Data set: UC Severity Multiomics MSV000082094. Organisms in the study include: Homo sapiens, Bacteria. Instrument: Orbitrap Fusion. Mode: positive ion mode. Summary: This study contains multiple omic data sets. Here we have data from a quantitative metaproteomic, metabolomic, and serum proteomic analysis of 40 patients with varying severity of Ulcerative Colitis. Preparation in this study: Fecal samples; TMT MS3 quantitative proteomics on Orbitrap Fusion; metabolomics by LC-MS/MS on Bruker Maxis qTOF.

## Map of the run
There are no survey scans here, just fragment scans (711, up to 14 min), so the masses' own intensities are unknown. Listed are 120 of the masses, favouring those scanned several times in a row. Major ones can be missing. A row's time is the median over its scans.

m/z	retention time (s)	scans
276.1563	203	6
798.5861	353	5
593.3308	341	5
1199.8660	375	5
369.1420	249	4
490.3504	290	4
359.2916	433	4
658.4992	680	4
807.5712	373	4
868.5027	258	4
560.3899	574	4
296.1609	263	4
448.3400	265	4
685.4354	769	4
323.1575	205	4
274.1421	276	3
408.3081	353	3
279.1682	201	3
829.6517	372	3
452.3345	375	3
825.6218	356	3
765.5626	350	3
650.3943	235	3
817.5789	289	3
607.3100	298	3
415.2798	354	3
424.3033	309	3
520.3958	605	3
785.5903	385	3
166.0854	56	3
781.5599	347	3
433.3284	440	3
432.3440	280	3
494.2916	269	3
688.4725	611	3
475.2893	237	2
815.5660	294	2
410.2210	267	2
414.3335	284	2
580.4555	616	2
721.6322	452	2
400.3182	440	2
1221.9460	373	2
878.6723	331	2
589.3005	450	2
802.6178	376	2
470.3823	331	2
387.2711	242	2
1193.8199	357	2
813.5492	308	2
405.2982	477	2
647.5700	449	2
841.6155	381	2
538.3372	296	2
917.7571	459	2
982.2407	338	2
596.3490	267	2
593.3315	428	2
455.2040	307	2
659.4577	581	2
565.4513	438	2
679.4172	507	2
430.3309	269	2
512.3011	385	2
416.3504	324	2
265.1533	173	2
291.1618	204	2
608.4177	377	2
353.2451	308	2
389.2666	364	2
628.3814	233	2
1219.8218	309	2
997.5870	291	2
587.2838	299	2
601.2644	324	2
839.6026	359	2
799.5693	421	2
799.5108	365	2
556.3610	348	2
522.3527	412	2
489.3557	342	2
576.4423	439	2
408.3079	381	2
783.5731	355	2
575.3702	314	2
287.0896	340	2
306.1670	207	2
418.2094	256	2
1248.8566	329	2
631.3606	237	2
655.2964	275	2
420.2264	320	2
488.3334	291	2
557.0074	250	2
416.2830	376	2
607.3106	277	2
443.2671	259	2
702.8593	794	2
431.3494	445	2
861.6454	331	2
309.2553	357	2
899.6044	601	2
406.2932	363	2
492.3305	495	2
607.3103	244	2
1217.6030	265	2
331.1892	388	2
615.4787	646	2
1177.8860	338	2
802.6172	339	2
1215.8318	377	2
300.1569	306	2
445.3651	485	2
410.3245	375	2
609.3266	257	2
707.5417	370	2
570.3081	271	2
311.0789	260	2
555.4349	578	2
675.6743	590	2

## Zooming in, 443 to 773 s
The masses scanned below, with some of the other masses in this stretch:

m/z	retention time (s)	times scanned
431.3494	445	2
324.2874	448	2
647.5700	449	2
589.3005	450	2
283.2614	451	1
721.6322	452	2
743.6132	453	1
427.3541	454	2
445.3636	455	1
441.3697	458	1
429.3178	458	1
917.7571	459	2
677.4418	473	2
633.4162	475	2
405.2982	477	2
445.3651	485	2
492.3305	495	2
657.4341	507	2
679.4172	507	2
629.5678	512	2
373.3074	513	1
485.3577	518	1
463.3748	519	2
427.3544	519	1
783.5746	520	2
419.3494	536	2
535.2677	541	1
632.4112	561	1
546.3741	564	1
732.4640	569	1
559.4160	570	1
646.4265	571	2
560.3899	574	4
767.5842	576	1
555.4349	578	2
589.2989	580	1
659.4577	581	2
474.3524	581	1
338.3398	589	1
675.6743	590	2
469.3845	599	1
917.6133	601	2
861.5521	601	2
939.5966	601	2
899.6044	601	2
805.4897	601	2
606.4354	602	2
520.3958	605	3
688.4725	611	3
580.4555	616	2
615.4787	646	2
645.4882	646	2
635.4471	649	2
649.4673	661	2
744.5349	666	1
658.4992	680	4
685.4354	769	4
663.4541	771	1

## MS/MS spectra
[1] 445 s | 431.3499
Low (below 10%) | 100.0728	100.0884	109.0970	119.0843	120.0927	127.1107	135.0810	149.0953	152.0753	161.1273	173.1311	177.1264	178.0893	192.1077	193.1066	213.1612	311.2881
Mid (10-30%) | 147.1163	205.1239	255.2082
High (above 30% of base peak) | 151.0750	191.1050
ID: Best ion formula, uncertain: C28H47O3+. (p = 0.87).
Annotated peaks: 119.0843 C9H11+; 127.1107 C8H15O+; 147.1163 C11H15+; 149.0953 C10H13O+; 151.0750 C9H11O2+; 173.1311 C13H17+; 177.1264 C12H17O+; 191.1050 C12H15O2+; 255.2082 C19H27+

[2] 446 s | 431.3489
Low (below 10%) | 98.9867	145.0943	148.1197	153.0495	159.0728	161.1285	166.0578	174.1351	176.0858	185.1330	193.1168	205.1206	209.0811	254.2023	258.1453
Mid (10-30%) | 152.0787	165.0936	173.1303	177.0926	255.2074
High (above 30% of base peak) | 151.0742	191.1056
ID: Best ion formula, uncertain: C28H47O3+. (p = 0.83).
Annotated peaks: 151.0742 C9H11O2+; 191.1056 C12H15O2+; 205.1206 C13H17O2+

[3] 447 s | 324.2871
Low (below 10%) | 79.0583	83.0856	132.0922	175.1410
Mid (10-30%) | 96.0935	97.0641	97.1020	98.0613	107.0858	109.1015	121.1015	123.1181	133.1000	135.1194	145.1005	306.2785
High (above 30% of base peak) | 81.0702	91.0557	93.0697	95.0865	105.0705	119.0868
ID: The ion is C20H38NO2+. This scan alone may not settle the call.

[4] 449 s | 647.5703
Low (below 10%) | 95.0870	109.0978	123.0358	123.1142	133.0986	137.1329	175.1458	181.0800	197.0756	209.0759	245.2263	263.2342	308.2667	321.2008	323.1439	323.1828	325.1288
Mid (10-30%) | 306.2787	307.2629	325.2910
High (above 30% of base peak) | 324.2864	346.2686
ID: Best ion formula, uncertain: C40H75N2O4+. This scan alone may not settle the call. (p = 0.73).
Annotated peaks: 245.2263 C18H29+; 263.2342 C18H31O+; 306.2787 C20H36NO+; 307.2629 C20H35O2+; 324.2864 C20H38NO2+

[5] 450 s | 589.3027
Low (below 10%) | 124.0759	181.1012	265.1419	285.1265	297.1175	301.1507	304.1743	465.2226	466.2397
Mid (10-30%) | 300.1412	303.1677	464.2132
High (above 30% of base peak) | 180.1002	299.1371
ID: [M+H]+ of C33H40N4O6; a weak lead is C=CC1=C(C)C(Cc2[nH]c(Cc3[nH]c(C=C4NC(=O)C(C)=C4CC)c(C)c3CCC(=O)O)c(CCC(=O)O)c2C)NC1=O or something close to it. (p = 0.51). Class: Tetrapyrroles and derivatives.
Annotated peaks: 180.1002 C10H14NO2+; 299.1371 C17H19N2O3+; 303.1677 C17H23N2O3+; 304.1743 C14H26NO6+; 464.2132 C26H30N3O5+; 465.2226 C28H33O6+

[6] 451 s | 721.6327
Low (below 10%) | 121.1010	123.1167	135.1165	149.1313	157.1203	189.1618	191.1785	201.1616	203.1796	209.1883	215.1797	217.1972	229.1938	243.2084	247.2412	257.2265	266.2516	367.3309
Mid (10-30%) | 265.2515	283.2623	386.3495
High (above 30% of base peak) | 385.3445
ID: Best ion formula, uncertain: C45H85O6+. This scan alone may not settle the call. (p = 0.78).
Annotated peaks: 135.1165 C10H15+; 149.1313 C11H17+; 189.1618 C14H21+; 191.1785 C14H23+; 201.1616 C15H21+; 209.1883 C14H25O+; 229.1938 C17H25+; 243.2084 C18H27+; 247.2412 C18H31+; 257.2265 C19H29+; 265.2515 C18H33O+; 283.2623 C18H35O2+; 385.3445 C27H45O+

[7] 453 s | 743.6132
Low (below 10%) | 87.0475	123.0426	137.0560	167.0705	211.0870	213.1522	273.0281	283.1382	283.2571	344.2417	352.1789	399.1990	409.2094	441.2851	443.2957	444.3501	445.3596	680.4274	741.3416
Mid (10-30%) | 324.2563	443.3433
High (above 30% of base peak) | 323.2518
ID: Best ion formula, uncertain: C45H84NaO6+. Another ion of the same compound would help confirm this. Some main peaks are unassigned, so the spectrum may be mixed.

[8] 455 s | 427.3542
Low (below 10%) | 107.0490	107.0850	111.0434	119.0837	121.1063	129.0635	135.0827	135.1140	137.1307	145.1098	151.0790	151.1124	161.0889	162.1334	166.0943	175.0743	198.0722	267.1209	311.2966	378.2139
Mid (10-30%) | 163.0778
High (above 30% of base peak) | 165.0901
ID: Best ion formula, uncertain: C29H47O2+. (p = 0.52).
Annotated peaks: 107.0490 C7H7O+; 107.0850 C8H11+; 111.0434 C6H7O2+; 165.0901 C10H13O2+; 175.0743 C11H11O2+

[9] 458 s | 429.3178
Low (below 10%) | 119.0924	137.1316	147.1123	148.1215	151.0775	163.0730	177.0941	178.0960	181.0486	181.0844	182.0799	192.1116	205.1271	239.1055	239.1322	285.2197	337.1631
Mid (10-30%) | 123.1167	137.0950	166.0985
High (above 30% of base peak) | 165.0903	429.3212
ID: Low-mass fragments fit 137.1316 C10H17+, 123.1167 C9H15+.

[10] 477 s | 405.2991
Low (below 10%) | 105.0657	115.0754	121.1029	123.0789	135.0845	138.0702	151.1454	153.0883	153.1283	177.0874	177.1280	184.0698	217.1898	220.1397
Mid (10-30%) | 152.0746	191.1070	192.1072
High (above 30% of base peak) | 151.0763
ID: Best ion formula, uncertain: C25H41O4+. This scan alone may not settle the call.

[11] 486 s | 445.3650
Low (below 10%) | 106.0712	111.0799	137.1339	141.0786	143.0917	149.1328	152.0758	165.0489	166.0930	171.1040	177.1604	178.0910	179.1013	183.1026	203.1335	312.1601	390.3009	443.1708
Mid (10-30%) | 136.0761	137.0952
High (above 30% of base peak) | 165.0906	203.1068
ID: Best ion formula, uncertain: C29H49O3+. (p = 0.85). Class: Prenol lipids.
Annotated peaks: 111.0799 C7H11O+; 137.0952 C9H13O+; 165.0906 C10H13O2+; 203.1068 C13H15O2+

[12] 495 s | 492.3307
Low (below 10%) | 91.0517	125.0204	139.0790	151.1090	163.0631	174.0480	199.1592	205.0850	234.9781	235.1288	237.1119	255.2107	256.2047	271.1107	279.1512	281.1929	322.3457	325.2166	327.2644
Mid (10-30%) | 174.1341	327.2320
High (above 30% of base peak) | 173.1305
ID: C28H46NO6+; most likely C28H42O6 as [M+NH4]+. No structure assigned. (p = 0.81). Class: Prenol lipids. This scan alone may not settle the call.
Annotated peaks: 173.1305 C13H17+; 205.0850 C12H13O3+; 237.1119 C13H17O4+; 255.2107 C19H27+; 256.2047 C18H26N+; 281.1929 C13H29O6+; 327.2320 C22H31O2+; 327.2644 C23H35O+
Ranked candidates for C28H42O6 [M+NH4]+: CC(=O)OCCOCCOCCOC(=O)C1(C)CCCC2(C)c3ccc(C(C)C)cc3CCC12 (in silico) (12%); not listed (88%)

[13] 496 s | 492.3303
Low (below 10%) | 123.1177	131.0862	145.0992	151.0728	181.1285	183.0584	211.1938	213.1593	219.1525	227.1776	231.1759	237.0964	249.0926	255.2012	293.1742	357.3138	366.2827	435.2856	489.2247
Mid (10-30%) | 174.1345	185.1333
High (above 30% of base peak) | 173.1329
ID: Best ion formula, uncertain: C28H46NO6+. This scan alone may not settle the call.

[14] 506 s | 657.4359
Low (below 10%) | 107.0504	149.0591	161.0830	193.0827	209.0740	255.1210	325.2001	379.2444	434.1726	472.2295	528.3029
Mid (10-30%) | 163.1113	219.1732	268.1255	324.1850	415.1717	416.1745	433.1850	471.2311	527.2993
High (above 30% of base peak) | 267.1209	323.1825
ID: Tentatively CC(C)(C)c1cc(CCC(=O)OCC(CO)(CO)COC(=O)CCc2cc(C(C)(C)C)c(O)c(C(C)(C)C)c2)cc(C(C)(C)C)c1O (C39H60O8, [M+H]+). (p = 0.63). Class: Benzene and substituted derivatives.
Annotated peaks: 149.0591 C9H9O2+; 163.1113 C11H15O+; 219.1732 C15H23O+; 255.1210 C13H19O5+; 267.1209 C14H19O5+; 323.1825 C18H27O5+; 325.2001 C18H29O5+; 379.2444 C22H35O5+; 415.1717 C23H27O7+; 433.1850 C23H29O8+; 527.2993 C31H43O7+
Ranked candidates for C39H60O8 [M+H]+: CC(C)(C)c1cc(CCC(=O)OCC(CO)(CO)COC(=O)CCc2cc(C(C)(C)C)c(O)c(C(C)(C)C)c2)cc(C(C)(C)C)c1O (63%); CC(C)(C)c1cc(CCC(=O)OCC(C)(COC(=O)CCc2cc(C(C)(C)C)c(O)c(C(C)(C)C)c2)C(O)O)cc(C(C)(C)C)c1O (7%); not listed (30%)

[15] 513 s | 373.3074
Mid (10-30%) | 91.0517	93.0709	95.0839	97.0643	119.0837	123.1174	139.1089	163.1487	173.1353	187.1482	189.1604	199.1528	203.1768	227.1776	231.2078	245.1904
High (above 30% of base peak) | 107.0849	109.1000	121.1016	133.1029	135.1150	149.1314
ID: Best ion formula, uncertain: C25H41O2+.

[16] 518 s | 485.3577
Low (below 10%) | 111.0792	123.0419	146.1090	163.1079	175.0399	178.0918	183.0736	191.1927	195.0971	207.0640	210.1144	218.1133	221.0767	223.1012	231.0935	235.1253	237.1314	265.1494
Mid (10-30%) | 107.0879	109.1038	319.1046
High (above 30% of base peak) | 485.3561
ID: Best ion formula, uncertain: C29H50NaO4+. Another ion of the same compound would help confirm this.

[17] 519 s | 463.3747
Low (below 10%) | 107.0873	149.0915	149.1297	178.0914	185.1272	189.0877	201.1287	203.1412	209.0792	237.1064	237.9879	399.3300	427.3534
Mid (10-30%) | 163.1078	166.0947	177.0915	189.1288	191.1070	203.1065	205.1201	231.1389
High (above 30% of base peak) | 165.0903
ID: The ion is C29H51O4+. This scan alone may not settle the call. (p = 0.91).
Annotated peaks: 165.0903 C10H13O2+; 203.1065 C13H15O2+; 203.1412 C14H19O+; 205.1201 C13H17O2+; 209.0792 C11H13O4+; 427.3534 C29H47O2+ loss of 2 H2O
Ranked candidates for C29H50O4 [M+H]+: Cc1c(C)c2c(c(C)c1O)CCC(C)(CCCC(C)CC(O)CC(C)CCCC(C)(C)O)O2 (17%); Cc1c(C)c2c(c(C)c1O)CCC(C)(CCC(O)C(C)(O)CCCC(C)CCCC(C)C)O2 (in silico) (4%); not listed (79%)

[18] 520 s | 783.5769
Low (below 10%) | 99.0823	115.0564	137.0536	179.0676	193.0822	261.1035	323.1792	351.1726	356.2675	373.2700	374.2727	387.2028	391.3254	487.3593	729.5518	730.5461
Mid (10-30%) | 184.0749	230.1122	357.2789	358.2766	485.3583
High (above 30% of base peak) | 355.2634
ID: C48H79O8+; most likely C48H78O8 as [M+H]+. No structure assigned. This scan alone may not settle the call. (p = 0.74).
Annotated peaks: 323.1792 C25H23+; 351.1726 C26H23O+; 355.2634 C24H35O2+; 357.2789 C24H37O2+; 373.2700 C24H37O3+; 485.3583 C31H49O4+; 487.3593 C27H51O7+
Ranked candidates for C48H78O8 [M+H]+: CC(CCC(=O)O)C1CCC2C3C(O)CC4CC(OC(=O)CCC(C)C5CCC6C7C(O)CC8CC(O)CCC8(C)C7CC(O)C56C)CCC4(C)C3CCC12C (31%); CC(CCC(=O)OC1CCC2(C)C(C1)CC(O)C1C2CC(O)C2(C)C(C(C)CCC(=O)O)CCC12)C1CCC2C3CCC4CC(O)CCC4(C)C3CC(O)C12C (8%); CC(CCC(=O)OC1CCC2(C)C(C1)CC(O)C1C2CC(O)C2(C)C(C(C)CCC(=O)O)CCC12)C1CCC2C3C(O)CC4CC(O)CCC4(C)C3CCC12C (5%); not listed (56%)

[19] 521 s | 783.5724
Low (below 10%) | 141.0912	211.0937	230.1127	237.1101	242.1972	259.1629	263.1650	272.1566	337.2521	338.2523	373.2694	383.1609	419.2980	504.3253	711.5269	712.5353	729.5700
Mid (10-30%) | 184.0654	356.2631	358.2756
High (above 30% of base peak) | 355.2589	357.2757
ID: Best ion formula, uncertain: C48H79O8+. This scan alone may not settle the call. Some main peaks are unassigned, so the spectrum may be mixed.

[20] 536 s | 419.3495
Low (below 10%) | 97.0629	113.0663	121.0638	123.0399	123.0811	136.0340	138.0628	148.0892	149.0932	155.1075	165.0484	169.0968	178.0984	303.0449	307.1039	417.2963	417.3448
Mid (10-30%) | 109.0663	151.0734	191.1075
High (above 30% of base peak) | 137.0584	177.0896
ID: Formula candidates: C27H47O3+, score 0.31.

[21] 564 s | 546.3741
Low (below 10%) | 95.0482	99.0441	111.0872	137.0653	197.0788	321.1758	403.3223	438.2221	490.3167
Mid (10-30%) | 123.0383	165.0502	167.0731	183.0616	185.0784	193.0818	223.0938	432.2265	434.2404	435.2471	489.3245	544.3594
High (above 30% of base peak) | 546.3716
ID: Low-mass fragments fit 99.0441 C5H7O2+.

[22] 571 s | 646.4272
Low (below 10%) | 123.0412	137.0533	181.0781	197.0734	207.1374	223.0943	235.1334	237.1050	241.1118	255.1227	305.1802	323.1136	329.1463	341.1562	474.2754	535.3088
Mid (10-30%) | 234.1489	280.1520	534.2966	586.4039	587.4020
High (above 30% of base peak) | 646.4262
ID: Mass differences fit C2H4O2 to 586.4039.

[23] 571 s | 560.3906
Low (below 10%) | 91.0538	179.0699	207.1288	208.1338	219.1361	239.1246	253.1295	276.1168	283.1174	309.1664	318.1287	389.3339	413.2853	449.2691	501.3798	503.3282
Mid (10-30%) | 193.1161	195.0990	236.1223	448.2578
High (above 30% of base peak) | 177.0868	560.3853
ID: C31H55NNaO6+; most likely C31H55NO6 as [M+Na]+. No structure assigned. This scan alone may not settle the call. (p = 0.74).
Annotated peaks: 91.0538 C7H7+; 177.0868 C9H14NaO2+; 179.0699 C10H11O3+; 195.0990 C9H16NaO3+; 219.1361 C14H19O2+; 239.1246 C11H20NaO4+; 253.1295 C13H19NO4+•; 283.1174 C14H19O6+; 318.1287 C15H21NNaO5+; 501.3798 C31H51NO4+•; 560.3853 C31H55NNaO6+ (precursor)

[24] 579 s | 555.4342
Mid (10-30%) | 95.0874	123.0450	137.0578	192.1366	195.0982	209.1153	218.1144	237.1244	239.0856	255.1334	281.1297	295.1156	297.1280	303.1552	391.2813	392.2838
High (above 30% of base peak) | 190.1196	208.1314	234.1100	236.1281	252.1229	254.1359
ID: Comes out with scan 23, and together they fit one molecule, C31H55NO6, as [M+Na]+ there and [M+NH4]+ here. So this ion is probably C31H59N2O6+.
Annotated peaks: 192.1366 C12H18NO+; 208.1314 C12H18NO2+; 209.1153 C12H17O3+; 234.1100 C13H16NO3+; 236.1281 C13H18NO3+; 252.1229 C13H18NO4+; 254.1359 C13H20NO4+; 255.1334 C12H19N2O4+; 295.1156 C15H19O6+; 303.1552 C13H23N2O6+

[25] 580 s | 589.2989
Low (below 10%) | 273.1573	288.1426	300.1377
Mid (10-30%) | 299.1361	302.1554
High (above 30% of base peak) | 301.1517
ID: C33H41N4O6+; most likely C33H40N4O6 as [M+H]+. No structure assigned. (p = 0.78). Class: Tetrapyrroles and derivatives.
Annotated peaks: 299.1361 C17H19N2O3+; 301.1517 C17H21N2O3+
Ranked candidates for C33H40N4O6 [M+H]+: CCC1=C(C)C(=Cc2[nH]c(Cc3[nH]c(C=C4NC(=O)C(CC)=C4C)c(C)c3CCC(=O)O)c(CCC(=O)O)c2C)NC1=O (25%); CCC1=C(C)C(=Cc2[nH]c(Cc3[nH]c(C=C4NC(=O)C(C)=C4CC)c(C)c3CCC(=O)O)c(CCC(=O)O)c2C)NC1=O (20%); CCC1=C(C)C(=O)N=C1Cc1[nH]c(Cc2[nH]c(CC3=NC(=O)C(C)=C3CC)c(C)c2CCC(=O)O)c(CCC(=O)O)c1C (6%); CCC1=C(C)C(=O)NC1=Cc1[nH]c(Cc2[nH]c(CC3=NC(=O)C(C)=C3CC)c(CCC(=O)O)c2C)c(C)c1CCC(=O)O (4%); not listed (45%)

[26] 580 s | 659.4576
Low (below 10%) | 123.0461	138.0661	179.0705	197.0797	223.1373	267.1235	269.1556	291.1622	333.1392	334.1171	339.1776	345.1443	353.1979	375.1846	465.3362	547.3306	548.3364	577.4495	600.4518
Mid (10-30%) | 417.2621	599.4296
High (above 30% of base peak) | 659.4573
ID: Best ion formula, uncertain: C36H64N2NaO7+. This spectrum alone may not be enough to confirm it. (p = 0.62).
Annotated peaks: 138.0661 C8H10O2+•; 197.0797 C10H13O4+; 267.1235 C17H17NO2+•; 333.1392 C15H22N2NaO5+; 417.2621 C25H37O5+; 547.3306 C28H48N2NaO7+; 577.4495 C32H62N2NaO5+ loss of C4H2O2; 659.4573 C36H64N2NaO7+ (precursor)

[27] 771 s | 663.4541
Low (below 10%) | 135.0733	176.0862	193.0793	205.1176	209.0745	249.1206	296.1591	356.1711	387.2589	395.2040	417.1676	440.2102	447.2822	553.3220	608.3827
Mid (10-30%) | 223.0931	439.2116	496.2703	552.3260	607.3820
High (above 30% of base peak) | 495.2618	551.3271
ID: Best ion formula, uncertain: C42H64O4P+. (p = 0.80). Class: Organic phosphoric acids and derivatives.
Annotated peaks: 495.2618 C30H40O4P+; 496.2703 C30H41O4P+•; 551.3271 C34H48O4P+
Ranked candidates for C42H63O4P [M+H]+: Tris(2,4-di-tert-butylphenyl)phosphate, CC(C)(C)c1ccc(OP(=O)(Oc2ccc(C(C)(C)C)cc2C(C)(C)C)Oc2ccc(C(C)(C)C)cc2C(C)(C)C)c(C(C)(C)C)c1 (24%); not listed (76%)

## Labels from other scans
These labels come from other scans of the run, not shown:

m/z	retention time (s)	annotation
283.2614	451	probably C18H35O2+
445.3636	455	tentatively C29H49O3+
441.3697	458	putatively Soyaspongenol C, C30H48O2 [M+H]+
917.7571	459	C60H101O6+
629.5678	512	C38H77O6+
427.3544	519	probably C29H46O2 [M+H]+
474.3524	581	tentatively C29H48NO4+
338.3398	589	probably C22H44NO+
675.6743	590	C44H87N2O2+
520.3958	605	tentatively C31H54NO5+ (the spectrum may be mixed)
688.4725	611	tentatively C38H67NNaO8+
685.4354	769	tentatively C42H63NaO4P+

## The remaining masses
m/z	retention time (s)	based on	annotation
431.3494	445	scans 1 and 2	tentatively C28H47O3+
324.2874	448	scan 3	probably C20H38NO2+
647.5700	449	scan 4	tentatively C40H75N2O4+
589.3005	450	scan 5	tentatively C=CC1=C(C)C(Cc2[nH]c(Cc3[nH]c(C=C4NC(=O)C(C)=C4CC)c(C)c3CCC(=O)O)c(CCC(=O)O)c2C)NC1=O or an isomer, C33H40N4O6 [M+H]+
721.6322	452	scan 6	tentatively C45H85O6+
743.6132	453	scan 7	tentatively C45H84NaO6+ (the spectrum may be mixed)
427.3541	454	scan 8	tentatively C29H47O2+
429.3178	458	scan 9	unlabelled
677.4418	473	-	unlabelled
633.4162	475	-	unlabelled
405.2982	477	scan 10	tentatively C25H41O4+
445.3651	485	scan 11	tentatively C29H49O3+
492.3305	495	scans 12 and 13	probably C28H42O6 [M+NH4]+
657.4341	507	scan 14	tentatively CC(C)(C)c1cc(CCC(=O)OCC(CO)(CO)COC(=O)CCc2cc(C(C)(C)C)c(O)c(C(C)(C)C)c2)cc(C(C)(C)C)c1O, C39H60O8 [M+H]+, usually a lab contaminant
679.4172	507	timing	probably [M+Na]+ of the molecule that gives 657.4341 (C39H60O8), usually a lab contaminant
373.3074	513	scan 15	tentatively C25H41O2+
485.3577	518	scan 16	tentatively C29H50NaO4+
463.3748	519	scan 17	probably C29H51O4+
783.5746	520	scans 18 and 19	probably C48H78O8 [M+H]+
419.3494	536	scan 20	unlabelled
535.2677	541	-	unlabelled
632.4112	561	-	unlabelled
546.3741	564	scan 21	unlabelled
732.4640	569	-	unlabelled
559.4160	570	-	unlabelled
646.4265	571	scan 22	unlabelled
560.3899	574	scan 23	probably C31H55NO6 [M+Na]+
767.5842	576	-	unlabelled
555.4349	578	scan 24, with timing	probably [M+NH4]+ of the molecule that gives 560.3899 (C31H55NO6)
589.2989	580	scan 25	probably C33H40N4O6 [M+H]+
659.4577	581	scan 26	tentatively C36H64N2NaO7+
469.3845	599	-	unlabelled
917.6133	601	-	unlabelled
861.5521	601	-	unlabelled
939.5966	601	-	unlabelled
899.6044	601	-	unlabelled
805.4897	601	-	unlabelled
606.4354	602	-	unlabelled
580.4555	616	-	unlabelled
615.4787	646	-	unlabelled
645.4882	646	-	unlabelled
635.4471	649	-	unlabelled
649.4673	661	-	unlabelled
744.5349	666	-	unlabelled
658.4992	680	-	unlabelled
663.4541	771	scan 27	tentatively C42H64O4P+

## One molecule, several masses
- At 507 s, 2 masses probably come from one molecule, tentatively CC(C)(C)c1cc(CCC(=O)OCC(CO)(CO)COC(=O)CCc2cc(C(C)(C)C)c(O)c(C(C)(C)C)c2)cc(C(C)(C)C)c1O (C39H60O8), usually a lab contaminant: 657.4341 [M+H]+ and 679.4172 [M+Na]+.
- At 574 s, 2 masses probably come from one molecule, C31H55NO6: 560.3899 [M+Na]+ and 555.4349 [M+NH4]+.